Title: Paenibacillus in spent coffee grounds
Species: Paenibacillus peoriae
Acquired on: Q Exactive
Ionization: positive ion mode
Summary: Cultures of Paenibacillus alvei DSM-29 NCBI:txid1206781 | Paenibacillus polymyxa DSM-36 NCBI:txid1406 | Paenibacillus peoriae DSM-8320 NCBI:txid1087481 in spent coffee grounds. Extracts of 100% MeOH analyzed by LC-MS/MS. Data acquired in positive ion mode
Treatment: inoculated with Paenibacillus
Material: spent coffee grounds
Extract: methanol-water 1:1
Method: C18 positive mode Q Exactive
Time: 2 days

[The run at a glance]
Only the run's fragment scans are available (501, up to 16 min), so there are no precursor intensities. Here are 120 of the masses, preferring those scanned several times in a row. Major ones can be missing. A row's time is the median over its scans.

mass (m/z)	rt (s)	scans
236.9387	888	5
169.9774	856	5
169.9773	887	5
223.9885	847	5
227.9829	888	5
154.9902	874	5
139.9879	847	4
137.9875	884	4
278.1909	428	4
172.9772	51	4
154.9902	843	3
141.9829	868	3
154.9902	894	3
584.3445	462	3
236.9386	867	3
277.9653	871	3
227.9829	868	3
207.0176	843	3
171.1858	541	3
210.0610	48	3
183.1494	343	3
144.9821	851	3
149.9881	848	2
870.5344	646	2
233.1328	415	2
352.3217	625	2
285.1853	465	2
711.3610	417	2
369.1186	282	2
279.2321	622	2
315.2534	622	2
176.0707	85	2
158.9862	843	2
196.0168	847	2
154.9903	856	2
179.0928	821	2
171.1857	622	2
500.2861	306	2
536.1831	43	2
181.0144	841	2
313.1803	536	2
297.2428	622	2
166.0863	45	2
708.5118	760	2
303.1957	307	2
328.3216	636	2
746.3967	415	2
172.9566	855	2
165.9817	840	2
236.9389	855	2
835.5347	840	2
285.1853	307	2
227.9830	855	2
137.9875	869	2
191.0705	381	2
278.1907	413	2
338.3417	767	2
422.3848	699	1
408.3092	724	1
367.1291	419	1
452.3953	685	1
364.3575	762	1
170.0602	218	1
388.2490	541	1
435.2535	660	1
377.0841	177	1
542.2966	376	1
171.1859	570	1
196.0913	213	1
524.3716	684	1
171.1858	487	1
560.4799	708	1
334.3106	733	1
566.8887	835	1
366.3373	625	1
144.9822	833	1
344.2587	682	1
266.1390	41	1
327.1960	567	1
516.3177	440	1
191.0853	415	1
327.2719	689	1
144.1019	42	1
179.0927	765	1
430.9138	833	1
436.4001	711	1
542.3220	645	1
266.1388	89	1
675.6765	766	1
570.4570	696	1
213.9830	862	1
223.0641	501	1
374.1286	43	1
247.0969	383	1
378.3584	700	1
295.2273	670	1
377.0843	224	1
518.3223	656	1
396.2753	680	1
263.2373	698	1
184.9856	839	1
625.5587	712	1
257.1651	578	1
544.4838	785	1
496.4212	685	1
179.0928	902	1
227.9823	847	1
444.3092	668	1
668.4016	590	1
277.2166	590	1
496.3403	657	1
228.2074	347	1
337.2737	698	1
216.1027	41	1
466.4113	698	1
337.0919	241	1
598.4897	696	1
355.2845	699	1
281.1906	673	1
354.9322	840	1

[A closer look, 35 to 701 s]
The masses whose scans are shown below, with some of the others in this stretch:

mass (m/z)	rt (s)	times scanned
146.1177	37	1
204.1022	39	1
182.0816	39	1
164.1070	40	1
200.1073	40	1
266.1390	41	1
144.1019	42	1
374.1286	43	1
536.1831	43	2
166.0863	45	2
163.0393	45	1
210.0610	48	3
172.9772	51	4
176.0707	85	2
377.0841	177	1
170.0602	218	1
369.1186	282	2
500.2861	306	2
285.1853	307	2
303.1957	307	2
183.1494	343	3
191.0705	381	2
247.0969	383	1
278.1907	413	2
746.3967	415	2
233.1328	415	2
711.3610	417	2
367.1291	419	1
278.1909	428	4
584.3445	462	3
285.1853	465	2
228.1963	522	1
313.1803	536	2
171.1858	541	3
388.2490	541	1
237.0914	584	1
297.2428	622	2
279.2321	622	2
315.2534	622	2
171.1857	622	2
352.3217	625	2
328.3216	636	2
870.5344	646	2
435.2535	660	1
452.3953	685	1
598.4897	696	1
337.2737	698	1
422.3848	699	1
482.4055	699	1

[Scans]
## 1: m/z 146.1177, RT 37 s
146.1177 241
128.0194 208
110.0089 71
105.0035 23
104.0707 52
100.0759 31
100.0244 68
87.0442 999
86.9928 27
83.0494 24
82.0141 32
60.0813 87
Ion formula C7H16NO2+; adduct and structure open. Confidence 1.00.
Annotated peaks: 60.0813: C3H10N+ (C4H6O2 lost) | 87.0442: C4H7O2+ (C3H9N lost) | 104.0707: C4H10NO2+ (C3H6 lost) | 146.1177: C7H16NO2+ precursor

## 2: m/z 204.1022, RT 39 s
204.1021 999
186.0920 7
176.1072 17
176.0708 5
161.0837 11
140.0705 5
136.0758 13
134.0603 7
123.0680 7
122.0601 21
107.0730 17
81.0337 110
Ion C12H14NO2+, likely [M+H]+ of C12H13NO2; structure open. Confidence 0.87.
Annotated peaks: 81.0337: C5H5O+ (C7H9NO lost) | 107.0730: C7H9N+• | 122.0601: C7H8NO+ (C5H6O lost) | 134.0603: C8H8NO+ (C4H6O lost) | 136.0758: C8H10NO+ (C4H4O lost) | 140.0705: C7H10NO2+ (C5H4 lost) | 161.0837: C10H11NO+• | 176.0708: C10H10NO2+ (C2H4 lost) | 176.1072: C11H14NO+ (CO lost) | 186.0920: C12H12NO+ (H2O lost) | 204.1021: C12H14NO2+ precursor

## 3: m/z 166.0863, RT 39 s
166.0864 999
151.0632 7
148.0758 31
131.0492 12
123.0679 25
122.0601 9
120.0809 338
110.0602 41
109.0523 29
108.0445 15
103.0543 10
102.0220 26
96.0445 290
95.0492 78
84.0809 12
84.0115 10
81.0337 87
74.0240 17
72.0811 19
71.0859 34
Ion C9H12NO2+, likely [M+H]+ of C9H11NO2; structure open. Confidence 0.86.
Chance of each structure for C9H11NO2 [M+H]+: Phenylalanine, NC(Cc1ccccc1)C(=O)O, p=0.48 | something else, p=0.52
Annotated peaks: 74.0240: C2H4NO2+ (C7H8 lost) | 81.0337: C5H5O+ (C4H7NO lost) | 95.0492: C6H7O+ (C3H5NO lost) | 96.0445: C5H6NO+ (C4H6O lost) | 108.0445: C6H6NO+ (C3H6O lost) | 110.0602: C6H8NO+ (C3H4O lost) | 120.0809: C8H10N+ (CH2O2 lost) | 148.0758: C9H10NO+ (H2O lost) | 166.0864: C9H12NO2+ precursor

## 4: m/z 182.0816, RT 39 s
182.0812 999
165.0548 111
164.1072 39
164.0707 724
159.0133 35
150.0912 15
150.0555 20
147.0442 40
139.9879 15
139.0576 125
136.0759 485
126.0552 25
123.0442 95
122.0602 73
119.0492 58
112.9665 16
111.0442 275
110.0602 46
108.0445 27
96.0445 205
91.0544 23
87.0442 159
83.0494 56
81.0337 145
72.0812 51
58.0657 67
Ion C9H12NO3+, likely [M+H]+ of C9H11NO3; structure open. Confidence 0.84.
Chance of each structure for C9H11NO3 [M+H]+: Tyrosine, NC(Cc1ccc(O)cc1)C(=O)O, p=0.28 | 1,2,3,4-tetrahydroisoquinoline-4,5,8-triol, Oc1ccc(O)c2c1CNCC2O, p=0.03 | something else, p=0.69
Annotated peaks: 58.0657: C3H8N+ (C6H4O3 lost) | 81.0337: C5H5O+ (C4H7NO2 lost) | 83.0494: C5H7O+ (C4H5NO2 lost) | 87.0442: C4H7O2+ (C5H5NO lost) | 96.0445: C5H6NO+ (C4H6O2 lost) | 110.0602: C6H8NO+ (C3H4O2 lost) | 111.0442: C6H7O2+ (C3H5NO lost) | 119.0492: C8H7O+ (CH5NO2 lost) | 122.0602: C7H8NO+ (C2H4O2 lost) | 123.0442: C7H7O2+ (C2H5NO lost) | 136.0759: C8H10NO+ (CH2O2 lost) | 147.0442: C9H7O2+ (H2O + NH3 lost) | 164.0707: C9H10NO2+ (H2O lost) | 165.0548: C9H9O3+ (NH3 lost) | 182.0812: C9H12NO3+ precursor

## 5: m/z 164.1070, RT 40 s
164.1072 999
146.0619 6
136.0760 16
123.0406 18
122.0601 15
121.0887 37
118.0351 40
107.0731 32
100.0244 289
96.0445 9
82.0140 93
Ion formula probably C10H14NO+.

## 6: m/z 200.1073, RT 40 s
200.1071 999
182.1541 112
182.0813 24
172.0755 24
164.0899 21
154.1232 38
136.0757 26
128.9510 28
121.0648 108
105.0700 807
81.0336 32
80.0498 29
Ion formula C13H14NO+; adduct and structure open. Confidence 0.93.
Annotated peaks: 105.0700: C8H9+ (C5H5NO lost) | 121.0648: C8H9O+ (C5H5N lost) | 200.1071: C13H14NO+ precursor

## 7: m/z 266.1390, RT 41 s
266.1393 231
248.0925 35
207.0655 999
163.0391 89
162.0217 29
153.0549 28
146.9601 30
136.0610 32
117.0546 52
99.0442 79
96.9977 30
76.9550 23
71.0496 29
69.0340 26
Ion formula C14H20NO4+; adduct and structure open. Confidence 0.97.
Annotated peaks: 99.0442: C5H7O2+ (C9H13NO2 lost) | 117.0546: C5H9O3+ (C9H11NO lost) | 163.0391: C9H7O3+ (C5H13NO lost) | 207.0655: C11H11O4+ (C3H9N lost) | 266.1393: C14H20NO4+ precursor

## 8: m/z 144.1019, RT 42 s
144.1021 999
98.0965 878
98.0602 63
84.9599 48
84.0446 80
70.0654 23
Ion formula C7H14NO2+; adduct and structure open. Confidence 1.00.
Annotated peaks: 84.0446: C4H6NO+ (C3H8O lost) | 98.0602: C5H8NO+ (C2H6O lost) | 98.0965: C6H12N+ (CH2O2 lost) | 144.1021: C7H14NO2+ precursor

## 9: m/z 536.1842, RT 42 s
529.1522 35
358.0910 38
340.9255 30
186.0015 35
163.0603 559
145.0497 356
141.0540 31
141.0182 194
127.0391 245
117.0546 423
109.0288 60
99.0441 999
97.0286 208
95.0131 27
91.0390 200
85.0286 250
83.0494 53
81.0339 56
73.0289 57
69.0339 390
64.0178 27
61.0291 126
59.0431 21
Ion C18H34NO17+, likely [M+NH4]+ of C18H30O17; structure open. Confidence 0.99.
Annotated peaks: 61.0291: C2H5O2+ | 69.0339: C4H5O+ | 73.0289: C3H5O2+ | 81.0339: C5H5O+ | 83.0494: C5H7O+ | 85.0286: C4H5O2+ | 91.0390: C3H7O3+ | 97.0286: C5H5O2+ | 99.0441: C5H7O2+ | 109.0288: C6H5O2+ | 117.0546: C5H9O3+ | 127.0391: C6H7O3+ | 141.0182: C6H5O4+ | 145.0497: C6H9O4+ | 163.0603: C6H11O5+

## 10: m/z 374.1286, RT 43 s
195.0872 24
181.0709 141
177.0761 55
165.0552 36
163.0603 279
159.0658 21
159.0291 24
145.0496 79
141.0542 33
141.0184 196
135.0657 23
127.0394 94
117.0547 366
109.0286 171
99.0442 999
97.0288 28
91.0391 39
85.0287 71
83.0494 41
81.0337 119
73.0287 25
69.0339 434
Ion formula C12H24NO12+; adduct and structure open. Confidence 0.91.
Annotated peaks: 69.0339: C4H5O+ | 81.0337: C5H5O+ | 83.0494: C5H7O+ | 85.0287: C4H5O2+ | 99.0442: C5H7O2+ | 109.0286: C6H5O2+ | 117.0547: C5H9O3+ | 127.0394: C6H7O3+ | 141.0184: C6H5O4+ | 145.0496: C6H9O4+ | 163.0603: C6H11O5+ | 177.0761: C7H13O5+ (C5H11NO7 lost) | 181.0709: C6H13O6+ (C6H11NO6 lost)

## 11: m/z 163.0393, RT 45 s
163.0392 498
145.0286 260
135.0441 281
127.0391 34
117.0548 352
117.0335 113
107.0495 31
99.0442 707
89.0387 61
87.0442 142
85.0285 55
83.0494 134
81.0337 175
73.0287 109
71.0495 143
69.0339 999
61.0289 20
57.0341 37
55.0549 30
Ion formula C9H7O3+; adduct and structure open.

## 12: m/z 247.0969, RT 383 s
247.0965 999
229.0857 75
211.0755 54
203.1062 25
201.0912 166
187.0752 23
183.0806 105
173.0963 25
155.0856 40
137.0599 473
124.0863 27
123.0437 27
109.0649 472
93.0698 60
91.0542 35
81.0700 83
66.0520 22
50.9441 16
Ion C14H15O4+, likely [M+H]+ of C14H14O4; structure open. Confidence 0.82.
Annotated peaks: 81.0700: C6H9+ (C8H6O4 lost) | 91.0542: C7H7+ (C7H8O4 lost) | 93.0698: C7H9+ (C7H6O4 lost) | 109.0649: C7H9O+ (C7H6O3 lost) | 123.0437: C7H7O2+ (C7H8O2 lost) | 137.0599: C8H9O2+ (C6H6O2 lost) | 155.0856: C12H11+ (C2H4O4 lost) | 173.0963: C12H13O+ (C2H2O3 lost) | 183.0806: C13H11O+ (CH2O2 + H2O lost) | 187.0752: C12H11O2+ (C2H4O2 lost) | 201.0912: C13H13O2+ (CH2O2 lost) | 203.1062: C13H15O2+ (CO2 lost) | 211.0755: C14H11O2+ (2 H2O lost) | 229.0857: C14H13O3+ (H2O lost) | 247.0965: C14H15O4+ precursor

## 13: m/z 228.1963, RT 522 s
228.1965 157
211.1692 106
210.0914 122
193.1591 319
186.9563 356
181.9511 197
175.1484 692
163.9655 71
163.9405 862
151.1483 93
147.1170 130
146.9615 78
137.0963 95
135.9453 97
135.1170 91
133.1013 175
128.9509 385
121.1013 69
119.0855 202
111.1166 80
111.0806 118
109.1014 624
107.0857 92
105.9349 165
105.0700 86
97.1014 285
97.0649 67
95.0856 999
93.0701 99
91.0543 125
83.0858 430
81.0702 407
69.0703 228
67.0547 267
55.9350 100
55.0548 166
Ion formula C13H26NO2+; adduct and structure open. Confidence 1.00.
Annotated peaks: 55.0548: C4H7+ (C9H19NO2 lost) | 67.0547: C5H7+ (C8H19NO2 lost) | 69.0703: C5H9+ (C8H17NO2 lost) | 81.0702: C6H9+ (C7H17NO2 lost) | 83.0858: C6H11+ (C7H15NO2 lost) | 91.0543: C7H7+ | 93.0701: C7H9+ | 95.0856: C7H11+ (C6H15NO2 lost) | 97.0649: C6H9O+ (C7H17NO lost) | 97.1014: C7H13+ (C6H13NO2 lost) | 105.0700: C8H9+ | 107.0857: C8H11+ | 109.1014: C8H13+ (C5H13NO2 lost) | 111.0806: C7H11O+ (C6H15NO lost) | 111.1166: C8H15+ (C5H11NO2 lost) | 119.0855: C9H11+ | 121.1013: C9H13+ | 133.1013: C10H13+ | 135.1170: C10H15+ | 147.1170: C11H15+ | 151.1483: C11H19+ (C2H7NO2 lost) | 175.1484: C13H19+ (2 H2O + NH3 lost) | 193.1591: C13H21O+ (H2O + NH3 lost) | 211.1692: C13H23O2+ (NH3 lost) | 228.1965: C13H26NO2+ precursor

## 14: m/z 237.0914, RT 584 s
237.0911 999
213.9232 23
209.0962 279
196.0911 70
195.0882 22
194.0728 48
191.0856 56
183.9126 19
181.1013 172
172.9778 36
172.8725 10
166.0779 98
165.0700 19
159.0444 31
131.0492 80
Ion formula C16H13O2+; adduct and structure open. Confidence 1.00.
Annotated peaks: 131.0492: C9H7O+ (C7H6O lost) | 159.0444: C10H7O2+ (C6H6 lost) | 165.0700: C13H9+ (C3H4O2 lost) | 166.0779: C13H10+• | 181.1013: C14H13+ (C2O2 lost) | 191.0856: C15H11+ (CH2O2 lost) | 194.0728: C14H10O+• | 209.0962: C15H13O+ (CO lost) | 237.0911: C16H13O2+ precursor

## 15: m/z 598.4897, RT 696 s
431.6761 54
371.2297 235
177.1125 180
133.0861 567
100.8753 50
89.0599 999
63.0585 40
Ion C31H68NO9+, likely [M+NH4]+ of C31H64O9; structure open. Confidence 0.92.
Chance of each structure for C31H64O9 [M+NH4]+: CCCCCCCCCCCCCCCOCCOCCOCCOCCOCCOCCOCCOCCO, p=0.26 | CCCCCCCCCCCCCC(C)OCCOCCOCCOCCOCCOCCOCCOCCO (in silico), p=0.05 | CC(C)CCCC(C)CCCC(C)CCOCCOCCOCCOCCOCCOCCOCCOCCO, p=0.04 | something else, p=0.65

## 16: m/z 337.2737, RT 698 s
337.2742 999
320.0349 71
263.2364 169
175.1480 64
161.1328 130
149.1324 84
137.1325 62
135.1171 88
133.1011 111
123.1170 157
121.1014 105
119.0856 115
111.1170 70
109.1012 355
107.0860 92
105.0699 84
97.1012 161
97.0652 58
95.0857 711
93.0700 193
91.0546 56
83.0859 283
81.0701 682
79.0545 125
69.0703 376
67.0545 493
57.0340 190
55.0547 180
Ion formula C21H37O3+; adduct and structure open. Confidence 1.00.
Annotated peaks: 55.0547: C4H7+ | 57.0340: C3H5O+ | 67.0545: C5H7+ | 69.0703: C5H9+ | 79.0545: C6H7+ | 81.0701: C6H9+ | 83.0859: C6H11+ | 91.0546: C7H7+ | 93.0700: C7H9+ | 95.0857: C7H11+ | 97.0652: C6H9O+ | 97.1012: C7H13+ | 105.0699: C8H9+ | 107.0860: C8H11+ | 109.1012: C8H13+ | 111.1170: C8H15+ | 119.0856: C9H11+ | 121.1014: C9H13+ | 123.1170: C9H15+ | 133.1011: C10H13+ | 135.1171: C10H15+ | 137.1325: C10H17+ | 149.1324: C11H17+ (C10H20O3 lost) | 161.1328: C12H17+ (C9H20O3 lost) | 175.1480: C13H19+ (C8H18O3 lost) | 263.2364: C18H31O+ (C3H6O2 lost) | 337.2742: C21H37O3+ precursor

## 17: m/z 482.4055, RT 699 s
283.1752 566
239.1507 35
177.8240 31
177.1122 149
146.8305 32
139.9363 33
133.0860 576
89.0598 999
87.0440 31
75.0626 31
Ion C25H56NO7+, likely [M+NH4]+ of C25H52O7; structure open. Confidence 0.93. Likely class: Organooxygen compounds.
Chance of each structure for C25H52O7 [M+NH4]+: CCCCCCCCCCCCCOCCOCCOCCOCCOCCOCCO, p=0.28 | CCCCCCCCCCCC(C)OCCOCCOCCOCCOCCOCCO (in silico), p=0.06 | something else, p=0.66
Annotated peaks: 283.1752: C12H27O7+ (C13H29N lost)

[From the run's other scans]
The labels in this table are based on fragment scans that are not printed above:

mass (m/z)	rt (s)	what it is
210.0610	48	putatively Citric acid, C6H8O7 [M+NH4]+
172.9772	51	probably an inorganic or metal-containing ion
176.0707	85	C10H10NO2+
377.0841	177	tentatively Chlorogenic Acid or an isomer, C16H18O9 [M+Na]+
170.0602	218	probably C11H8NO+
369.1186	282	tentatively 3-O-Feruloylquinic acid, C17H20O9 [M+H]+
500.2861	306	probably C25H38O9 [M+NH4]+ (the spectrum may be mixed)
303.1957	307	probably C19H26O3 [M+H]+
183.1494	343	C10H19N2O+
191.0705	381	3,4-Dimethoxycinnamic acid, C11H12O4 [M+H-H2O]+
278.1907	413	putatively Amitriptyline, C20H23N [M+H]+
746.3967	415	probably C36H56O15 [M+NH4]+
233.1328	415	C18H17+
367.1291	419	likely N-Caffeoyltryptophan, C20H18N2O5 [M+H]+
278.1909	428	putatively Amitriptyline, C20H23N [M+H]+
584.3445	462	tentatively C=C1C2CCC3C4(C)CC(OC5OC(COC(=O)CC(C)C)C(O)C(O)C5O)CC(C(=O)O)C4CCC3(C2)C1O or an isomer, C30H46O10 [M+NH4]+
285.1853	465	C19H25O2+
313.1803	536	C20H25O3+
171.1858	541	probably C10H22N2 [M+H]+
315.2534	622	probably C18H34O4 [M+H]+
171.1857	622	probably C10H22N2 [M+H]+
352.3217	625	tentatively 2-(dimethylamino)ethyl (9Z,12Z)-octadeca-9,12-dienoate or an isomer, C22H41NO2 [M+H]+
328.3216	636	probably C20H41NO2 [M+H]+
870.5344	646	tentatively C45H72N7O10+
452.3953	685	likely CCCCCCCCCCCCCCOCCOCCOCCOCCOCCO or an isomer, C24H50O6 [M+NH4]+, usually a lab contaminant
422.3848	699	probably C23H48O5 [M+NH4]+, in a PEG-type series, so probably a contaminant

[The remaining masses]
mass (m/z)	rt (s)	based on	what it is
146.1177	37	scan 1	C7H16NO2+
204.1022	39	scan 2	probably C12H13NO2 [M+H]+
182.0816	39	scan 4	probably C9H11NO3 [M+H]+
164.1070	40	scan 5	tentatively C10H14NO+
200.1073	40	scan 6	C13H14NO+
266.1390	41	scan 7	C14H20NO4+
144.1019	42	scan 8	C7H14NO2+
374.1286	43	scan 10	C12H24NO12+
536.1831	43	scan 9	probably C18H30O17 [M+NH4]+
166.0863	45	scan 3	probably C9H11NO2 [M+H]+
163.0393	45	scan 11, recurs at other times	probably C9H7O3+ (perhaps background, or a peak's tail)
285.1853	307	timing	probably [M+H-H2O]+ of the molecule that gives 303.1957 (C19H26O3)
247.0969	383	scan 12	probably C14H14O4 [M+H]+
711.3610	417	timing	probably [M+H-H2O]+ of the molecule that gives 746.3967 (C36H56O15)
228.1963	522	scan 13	C13H26NO2+
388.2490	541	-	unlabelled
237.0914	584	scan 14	C16H13O2+
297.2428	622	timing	probably [M+H-H2O]+ of the molecule that gives 315.2534 (C18H34O4)
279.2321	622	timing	probably [M+H-2H2O]+ of the molecule that gives 315.2534 (C18H34O4)
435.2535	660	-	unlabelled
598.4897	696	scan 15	probably C31H64O9 [M+NH4]+, in a PEG-type series, so probably a contaminant
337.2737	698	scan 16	C21H37O3+
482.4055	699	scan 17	probably C25H52O7 [M+NH4]+

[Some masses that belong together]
- At 307 s, 2 masses probably come from one molecule, C19H26O3: 303.1957 [M+H]+ and 285.1853 [M+H-H2O]+.
- At 415 s, 2 masses probably come from one molecule, C36H56O15: 746.3967 [M+NH4]+ and 711.3610 [M+H-H2O]+.
- At 622 s, 3 masses probably come from one molecule, C18H34O4: 315.2534 [M+H]+, 297.2428 [M+H-H2O]+ and 279.2321 [M+H-2H2O]+.